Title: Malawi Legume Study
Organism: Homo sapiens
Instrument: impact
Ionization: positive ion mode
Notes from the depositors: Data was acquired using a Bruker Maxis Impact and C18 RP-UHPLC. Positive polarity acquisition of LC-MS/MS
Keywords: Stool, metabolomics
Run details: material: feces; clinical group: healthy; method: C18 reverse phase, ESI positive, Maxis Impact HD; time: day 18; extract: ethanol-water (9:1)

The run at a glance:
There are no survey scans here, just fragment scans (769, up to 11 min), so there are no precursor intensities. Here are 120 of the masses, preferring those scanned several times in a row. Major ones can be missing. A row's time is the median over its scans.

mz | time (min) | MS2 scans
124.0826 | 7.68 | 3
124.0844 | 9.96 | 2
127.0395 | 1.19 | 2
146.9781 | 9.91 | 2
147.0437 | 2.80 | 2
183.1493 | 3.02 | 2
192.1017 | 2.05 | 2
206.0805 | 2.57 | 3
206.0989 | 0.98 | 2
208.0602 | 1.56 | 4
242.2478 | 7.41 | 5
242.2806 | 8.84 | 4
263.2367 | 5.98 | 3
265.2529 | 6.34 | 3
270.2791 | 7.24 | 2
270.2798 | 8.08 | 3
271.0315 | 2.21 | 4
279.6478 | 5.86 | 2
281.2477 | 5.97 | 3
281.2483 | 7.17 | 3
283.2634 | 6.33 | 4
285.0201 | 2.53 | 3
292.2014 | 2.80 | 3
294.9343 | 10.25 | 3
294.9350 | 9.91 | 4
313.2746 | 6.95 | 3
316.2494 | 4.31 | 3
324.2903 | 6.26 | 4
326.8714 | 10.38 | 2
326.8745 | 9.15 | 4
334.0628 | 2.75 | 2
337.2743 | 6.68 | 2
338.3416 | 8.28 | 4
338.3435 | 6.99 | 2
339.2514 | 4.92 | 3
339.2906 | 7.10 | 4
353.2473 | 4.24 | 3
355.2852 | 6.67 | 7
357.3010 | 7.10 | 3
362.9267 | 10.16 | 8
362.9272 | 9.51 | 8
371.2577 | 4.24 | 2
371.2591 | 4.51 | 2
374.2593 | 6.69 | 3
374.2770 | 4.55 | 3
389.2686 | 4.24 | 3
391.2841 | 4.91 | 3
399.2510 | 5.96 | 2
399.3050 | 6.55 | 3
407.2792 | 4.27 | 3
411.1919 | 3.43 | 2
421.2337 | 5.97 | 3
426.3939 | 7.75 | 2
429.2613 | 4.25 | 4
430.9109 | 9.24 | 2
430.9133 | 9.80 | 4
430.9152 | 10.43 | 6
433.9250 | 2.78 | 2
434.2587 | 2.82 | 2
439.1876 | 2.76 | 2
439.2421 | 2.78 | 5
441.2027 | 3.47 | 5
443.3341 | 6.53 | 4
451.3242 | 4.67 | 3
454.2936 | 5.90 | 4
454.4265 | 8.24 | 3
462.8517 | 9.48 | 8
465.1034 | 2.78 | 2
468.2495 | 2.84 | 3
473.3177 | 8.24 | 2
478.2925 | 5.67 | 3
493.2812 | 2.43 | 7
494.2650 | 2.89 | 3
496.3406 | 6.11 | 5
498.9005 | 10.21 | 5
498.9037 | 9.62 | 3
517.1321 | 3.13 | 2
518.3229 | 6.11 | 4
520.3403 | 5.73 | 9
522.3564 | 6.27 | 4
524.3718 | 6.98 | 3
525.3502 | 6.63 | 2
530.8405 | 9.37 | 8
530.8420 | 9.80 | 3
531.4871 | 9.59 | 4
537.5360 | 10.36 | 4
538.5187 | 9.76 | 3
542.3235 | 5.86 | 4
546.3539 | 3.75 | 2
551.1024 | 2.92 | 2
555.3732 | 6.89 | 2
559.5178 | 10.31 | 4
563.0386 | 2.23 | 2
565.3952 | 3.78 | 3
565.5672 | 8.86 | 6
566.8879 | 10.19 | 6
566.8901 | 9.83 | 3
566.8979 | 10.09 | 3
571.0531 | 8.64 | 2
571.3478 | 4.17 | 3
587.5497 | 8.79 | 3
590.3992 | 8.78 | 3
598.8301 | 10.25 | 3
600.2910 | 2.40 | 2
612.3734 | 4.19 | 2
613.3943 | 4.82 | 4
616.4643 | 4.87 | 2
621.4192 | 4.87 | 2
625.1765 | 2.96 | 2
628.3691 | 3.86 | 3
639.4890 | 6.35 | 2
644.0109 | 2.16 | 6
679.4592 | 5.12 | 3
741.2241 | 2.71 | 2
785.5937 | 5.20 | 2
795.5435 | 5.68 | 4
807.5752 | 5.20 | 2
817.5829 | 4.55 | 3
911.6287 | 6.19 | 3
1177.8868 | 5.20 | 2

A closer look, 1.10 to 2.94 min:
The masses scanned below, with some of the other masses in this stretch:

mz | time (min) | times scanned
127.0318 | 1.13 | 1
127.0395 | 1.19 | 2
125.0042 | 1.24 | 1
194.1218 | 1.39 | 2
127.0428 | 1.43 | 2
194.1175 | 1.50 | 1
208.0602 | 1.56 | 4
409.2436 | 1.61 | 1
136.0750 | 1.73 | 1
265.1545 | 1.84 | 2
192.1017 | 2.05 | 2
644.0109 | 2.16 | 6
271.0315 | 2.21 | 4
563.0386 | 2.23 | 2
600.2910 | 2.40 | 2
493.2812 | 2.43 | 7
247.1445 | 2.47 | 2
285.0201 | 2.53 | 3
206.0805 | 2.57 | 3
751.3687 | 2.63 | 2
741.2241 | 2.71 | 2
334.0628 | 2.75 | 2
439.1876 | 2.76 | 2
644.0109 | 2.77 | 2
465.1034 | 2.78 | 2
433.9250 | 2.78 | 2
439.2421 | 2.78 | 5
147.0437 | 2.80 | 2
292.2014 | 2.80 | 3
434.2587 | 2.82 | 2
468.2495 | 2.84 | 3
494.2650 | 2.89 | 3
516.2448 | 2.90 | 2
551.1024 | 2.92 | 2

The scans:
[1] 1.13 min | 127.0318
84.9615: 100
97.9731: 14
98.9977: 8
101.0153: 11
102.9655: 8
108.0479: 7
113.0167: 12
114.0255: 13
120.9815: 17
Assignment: Reads as inorganic or metal-containing ion. A better scan would help confirm this. (p = 0.67)

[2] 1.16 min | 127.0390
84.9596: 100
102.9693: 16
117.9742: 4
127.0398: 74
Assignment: Reads as inorganic or metal-containing ion. (p = 0.80)

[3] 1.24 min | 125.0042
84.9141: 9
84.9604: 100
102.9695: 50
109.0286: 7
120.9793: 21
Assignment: Reads as inorganic or metal-containing ion. A better scan would help confirm this. (p = 0.52)

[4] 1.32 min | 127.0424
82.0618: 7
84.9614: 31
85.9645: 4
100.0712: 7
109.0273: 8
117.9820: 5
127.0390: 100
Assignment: Reads as inorganic or metal-containing ion. A better scan would help confirm this. (p = 0.61)

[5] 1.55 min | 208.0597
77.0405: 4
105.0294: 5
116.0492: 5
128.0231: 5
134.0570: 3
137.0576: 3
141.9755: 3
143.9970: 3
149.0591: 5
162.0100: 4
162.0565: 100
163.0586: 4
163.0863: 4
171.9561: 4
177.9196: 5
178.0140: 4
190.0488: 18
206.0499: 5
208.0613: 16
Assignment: The ion is C10H10NO4+. A better scan would help confirm this.

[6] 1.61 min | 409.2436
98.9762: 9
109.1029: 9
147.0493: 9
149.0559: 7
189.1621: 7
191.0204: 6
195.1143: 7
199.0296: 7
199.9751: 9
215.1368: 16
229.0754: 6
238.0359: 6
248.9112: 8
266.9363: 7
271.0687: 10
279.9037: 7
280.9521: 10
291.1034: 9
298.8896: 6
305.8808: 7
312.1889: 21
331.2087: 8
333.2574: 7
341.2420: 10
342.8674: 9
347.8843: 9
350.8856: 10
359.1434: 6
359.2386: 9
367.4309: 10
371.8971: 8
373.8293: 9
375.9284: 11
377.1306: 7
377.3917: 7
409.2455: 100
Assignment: Best ion formula, uncertain: C20H33N4O5+. A better scan would help confirm this.

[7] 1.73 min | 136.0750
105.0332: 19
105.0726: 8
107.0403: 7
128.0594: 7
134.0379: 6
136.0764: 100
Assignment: Best ion formula, uncertain: C8H10NO+.

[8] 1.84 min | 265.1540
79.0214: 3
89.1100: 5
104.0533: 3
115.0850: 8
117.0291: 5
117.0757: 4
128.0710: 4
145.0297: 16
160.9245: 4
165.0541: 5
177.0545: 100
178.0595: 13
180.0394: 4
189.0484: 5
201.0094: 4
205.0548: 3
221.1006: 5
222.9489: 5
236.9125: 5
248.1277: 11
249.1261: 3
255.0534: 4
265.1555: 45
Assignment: Tentatively Feruloylputrescine, COc1cc(C=CC(=O)NCCCCN)ccc1O or a related isomer (C14H20N2O3, [M+H]+). A better scan would help confirm this. (p = 0.69).
Peak formulas, by exact mass:
- m/z 117.0291 C3H5N2O3+
- m/z 165.0541 C9H9O3+
- m/z 177.0545 C10H9O3+ (loss of C4H12N2)
- m/z 248.1277 C14H18NO3+ (loss of NH3)
- m/z 265.1555 C14H21N2O3+ (precursor)
Ranked candidates for C14H20N2O3 [M+H]+:
- 0.39 Feruloylputrescine, COc1cc(C=CC(=O)NCCCCN)ccc1O
- 0.22 COc1ccc(C=CC(=O)NCCCCN)cc1O
- 0.39 something else

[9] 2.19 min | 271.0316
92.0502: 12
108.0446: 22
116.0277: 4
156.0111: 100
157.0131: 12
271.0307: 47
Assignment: Neutral formula C9H10N4O2S2 ([M+H]+); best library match sulfamethizole, SMILES Cc1nnc(NS(=O)(=O)c2ccc(N)cc2)s1.
Peak formulas, by exact mass:
- m/z 92.0502 C6H6N+ (piece *c1ccc(N)cc1)
- m/z 108.0446 C6H6NO+
- m/z 116.0277 C3H6N3S+
- m/z 156.0111 C6H6NO2S+ (piece *S(=O)(=O)c1ccc(N)cc1)
- m/z 271.0307 C9H11N4O2S2+ (precursor)

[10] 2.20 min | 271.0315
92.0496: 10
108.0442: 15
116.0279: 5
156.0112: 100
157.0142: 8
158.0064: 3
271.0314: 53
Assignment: Level 2: sulfamethizole | C9H10N4O2S2 | [M+H]+ | Cc1nnc(NS(=O)(=O)c2ccc(N)cc2)s1 Isomers are not excluded.
Peak formulas, by exact mass:
- m/z 92.0496 C6H6N+ (piece *c1ccc(N)cc1)
- m/z 108.0442 C6H6NO+
- m/z 116.0279 C3H6N3S+
- m/z 156.0112 C6H6NO2S+ (piece *S(=O)(=O)c1ccc(N)cc1)
- m/z 271.0314 C9H11N4O2S2+ (precursor)

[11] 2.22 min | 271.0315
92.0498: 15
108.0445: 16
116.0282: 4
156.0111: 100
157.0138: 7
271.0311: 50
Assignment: Neutral formula C9H10N4O2S2 ([M+H]+); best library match sulfamethizole, SMILES Cc1nnc(NS(=O)(=O)c2ccc(N)cc2)s1.
Peak formulas, by exact mass:
- m/z 92.0498 C6H6N+ (piece *c1ccc(N)cc1)
- m/z 108.0445 C6H6NO+
- m/z 116.0282 C3H6N3S+
- m/z 156.0111 C6H6NO2S+ (piece *S(=O)(=O)c1ccc(N)cc1)
- m/z 271.0311 C9H11N4O2S2+ (precursor)

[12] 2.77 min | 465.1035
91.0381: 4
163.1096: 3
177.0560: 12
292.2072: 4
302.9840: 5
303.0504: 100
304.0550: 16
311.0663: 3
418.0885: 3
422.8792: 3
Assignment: The ion is C21H21O12+. (p = 1.00). Class: Flavonoids.
Peak formulas, by exact mass:
- m/z 303.0504 C15H11O7+

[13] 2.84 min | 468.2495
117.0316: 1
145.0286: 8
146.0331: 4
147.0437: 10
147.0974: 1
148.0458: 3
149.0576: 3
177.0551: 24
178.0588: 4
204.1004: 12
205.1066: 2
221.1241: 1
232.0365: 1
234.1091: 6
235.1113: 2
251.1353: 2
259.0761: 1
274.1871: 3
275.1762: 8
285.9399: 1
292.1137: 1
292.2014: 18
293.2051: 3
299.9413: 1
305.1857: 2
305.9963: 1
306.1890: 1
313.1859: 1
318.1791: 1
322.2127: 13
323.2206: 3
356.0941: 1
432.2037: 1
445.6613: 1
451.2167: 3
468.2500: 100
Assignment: The ion is C26H34N3O5+. (p = 1.00).
Peak formulas, by exact mass:
- m/z 145.0286 C9H5O2+
- m/z 147.0437 C9H7O2+
- m/z 149.0576 C7H7N3O+•
- m/z 177.0551 C10H9O3+
- m/z 234.1091 C8H16N3O5+
- m/z 275.1762 C16H23N2O2+
- m/z 292.2014 C16H26N3O2+
- m/z 305.1857 C17H25N2O3+
- m/z 322.2127 C17H28N3O3+
- m/z 468.2500 C26H34N3O5+ (precursor)

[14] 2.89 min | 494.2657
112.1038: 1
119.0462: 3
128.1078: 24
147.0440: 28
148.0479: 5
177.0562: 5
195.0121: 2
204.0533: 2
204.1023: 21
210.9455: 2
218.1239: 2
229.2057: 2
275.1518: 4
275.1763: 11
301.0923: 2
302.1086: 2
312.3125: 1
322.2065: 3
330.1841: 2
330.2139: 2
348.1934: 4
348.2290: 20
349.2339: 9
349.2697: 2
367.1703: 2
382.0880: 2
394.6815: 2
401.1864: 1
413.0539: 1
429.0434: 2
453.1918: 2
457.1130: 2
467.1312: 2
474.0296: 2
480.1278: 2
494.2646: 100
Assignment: C28H36N3O5+; most likely C28H35N3O5 as [M+H]+. No structure assigned. (p = 0.93).
Peak formulas, by exact mass:
- m/z 119.0462 C3H7N2O3+
- m/z 128.1078 C7H14NO+
- m/z 147.0440 C9H7O2+
- m/z 204.1023 C12H14NO2+
- m/z 275.1518 C16H21NO3+•
- m/z 275.1763 C16H23N2O2+
- m/z 330.1841 C23H24NO+
- m/z 348.2290 C19H30N3O3+
- m/z 367.1703 C26H23O2+
- m/z 401.1864 C25H25N2O3+
- m/z 494.2646 C28H36N3O5+ (precursor)

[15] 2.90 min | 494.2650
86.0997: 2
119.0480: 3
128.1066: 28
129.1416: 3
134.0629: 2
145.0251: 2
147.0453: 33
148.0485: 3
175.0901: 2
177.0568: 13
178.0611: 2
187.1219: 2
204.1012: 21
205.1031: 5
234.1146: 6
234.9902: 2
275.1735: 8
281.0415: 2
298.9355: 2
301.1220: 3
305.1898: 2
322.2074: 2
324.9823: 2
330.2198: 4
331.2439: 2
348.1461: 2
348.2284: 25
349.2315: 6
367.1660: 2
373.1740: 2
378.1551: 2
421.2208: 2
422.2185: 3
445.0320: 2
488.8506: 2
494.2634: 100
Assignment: C28H36N3O5+; most likely C28H35N3O5 as [M+H]+. No structure assigned. (p = 0.94).
Peak formulas, by exact mass:
- m/z 128.1066 C7H14NO+
- m/z 145.0251 C4H5N2O4+
- m/z 147.0453 C9H7O2+
- m/z 177.0568 C13H7N+•
- m/z 187.1219 C12H15N2+
- m/z 204.1012 C12H14NO2+
- m/z 234.1146 C16H14N2+•
- m/z 301.1220 C21H17O2+
- m/z 305.1898 C22H25O+
- m/z 331.2439 C25H31+
- m/z 348.2284 C19H30N3O3+
- m/z 367.1660 C21H23N2O4+
- m/z 373.1740 C20H25N2O5+
- m/z 494.2634 C28H36N3O5+ (precursor)

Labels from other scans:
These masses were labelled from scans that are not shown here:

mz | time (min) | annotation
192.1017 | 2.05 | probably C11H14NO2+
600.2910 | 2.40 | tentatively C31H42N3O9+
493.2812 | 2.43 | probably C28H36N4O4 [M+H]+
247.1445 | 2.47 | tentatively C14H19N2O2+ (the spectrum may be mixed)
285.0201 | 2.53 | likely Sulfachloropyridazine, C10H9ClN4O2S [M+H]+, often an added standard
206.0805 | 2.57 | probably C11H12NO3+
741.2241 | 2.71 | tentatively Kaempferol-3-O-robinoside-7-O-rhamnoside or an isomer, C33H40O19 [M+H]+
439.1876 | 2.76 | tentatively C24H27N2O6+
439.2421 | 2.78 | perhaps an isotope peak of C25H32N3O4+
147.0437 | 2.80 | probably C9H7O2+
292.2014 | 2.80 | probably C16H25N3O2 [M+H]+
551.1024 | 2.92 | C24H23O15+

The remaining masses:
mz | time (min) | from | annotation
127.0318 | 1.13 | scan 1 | probably an inorganic or metal-containing ion
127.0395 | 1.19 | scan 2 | probably an inorganic or metal-containing ion
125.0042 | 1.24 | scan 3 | probably an inorganic or metal-containing ion
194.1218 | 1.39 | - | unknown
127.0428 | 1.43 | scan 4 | probably an inorganic or metal-containing ion
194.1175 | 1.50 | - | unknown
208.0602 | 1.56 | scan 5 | probably C10H10NO4+
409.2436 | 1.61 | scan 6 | tentatively C20H33N4O5+
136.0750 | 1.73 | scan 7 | tentatively C8H10NO+
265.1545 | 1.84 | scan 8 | tentatively Feruloylputrescine or an isomer, C14H20N2O3 [M+H]+
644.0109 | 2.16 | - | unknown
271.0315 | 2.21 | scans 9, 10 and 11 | putatively sulfamethizole, C9H10N4O2S2 [M+H]+, often an added standard
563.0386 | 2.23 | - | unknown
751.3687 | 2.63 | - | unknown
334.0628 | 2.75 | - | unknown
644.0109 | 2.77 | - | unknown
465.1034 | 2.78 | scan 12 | C21H21O12+
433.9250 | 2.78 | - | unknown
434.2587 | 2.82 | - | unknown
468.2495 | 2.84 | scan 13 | C26H34N3O5+
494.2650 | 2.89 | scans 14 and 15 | probably C28H35N3O5 [M+H]+
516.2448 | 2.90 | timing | probably [M+Na]+ of the molecule that gives 494.2650 (C28H35N3O5)

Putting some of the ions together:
- At 2.89 min, 2 masses probably come from one molecule, C28H35N3O5: 494.2650 [M+H]+ and 516.2448 [M+Na]+.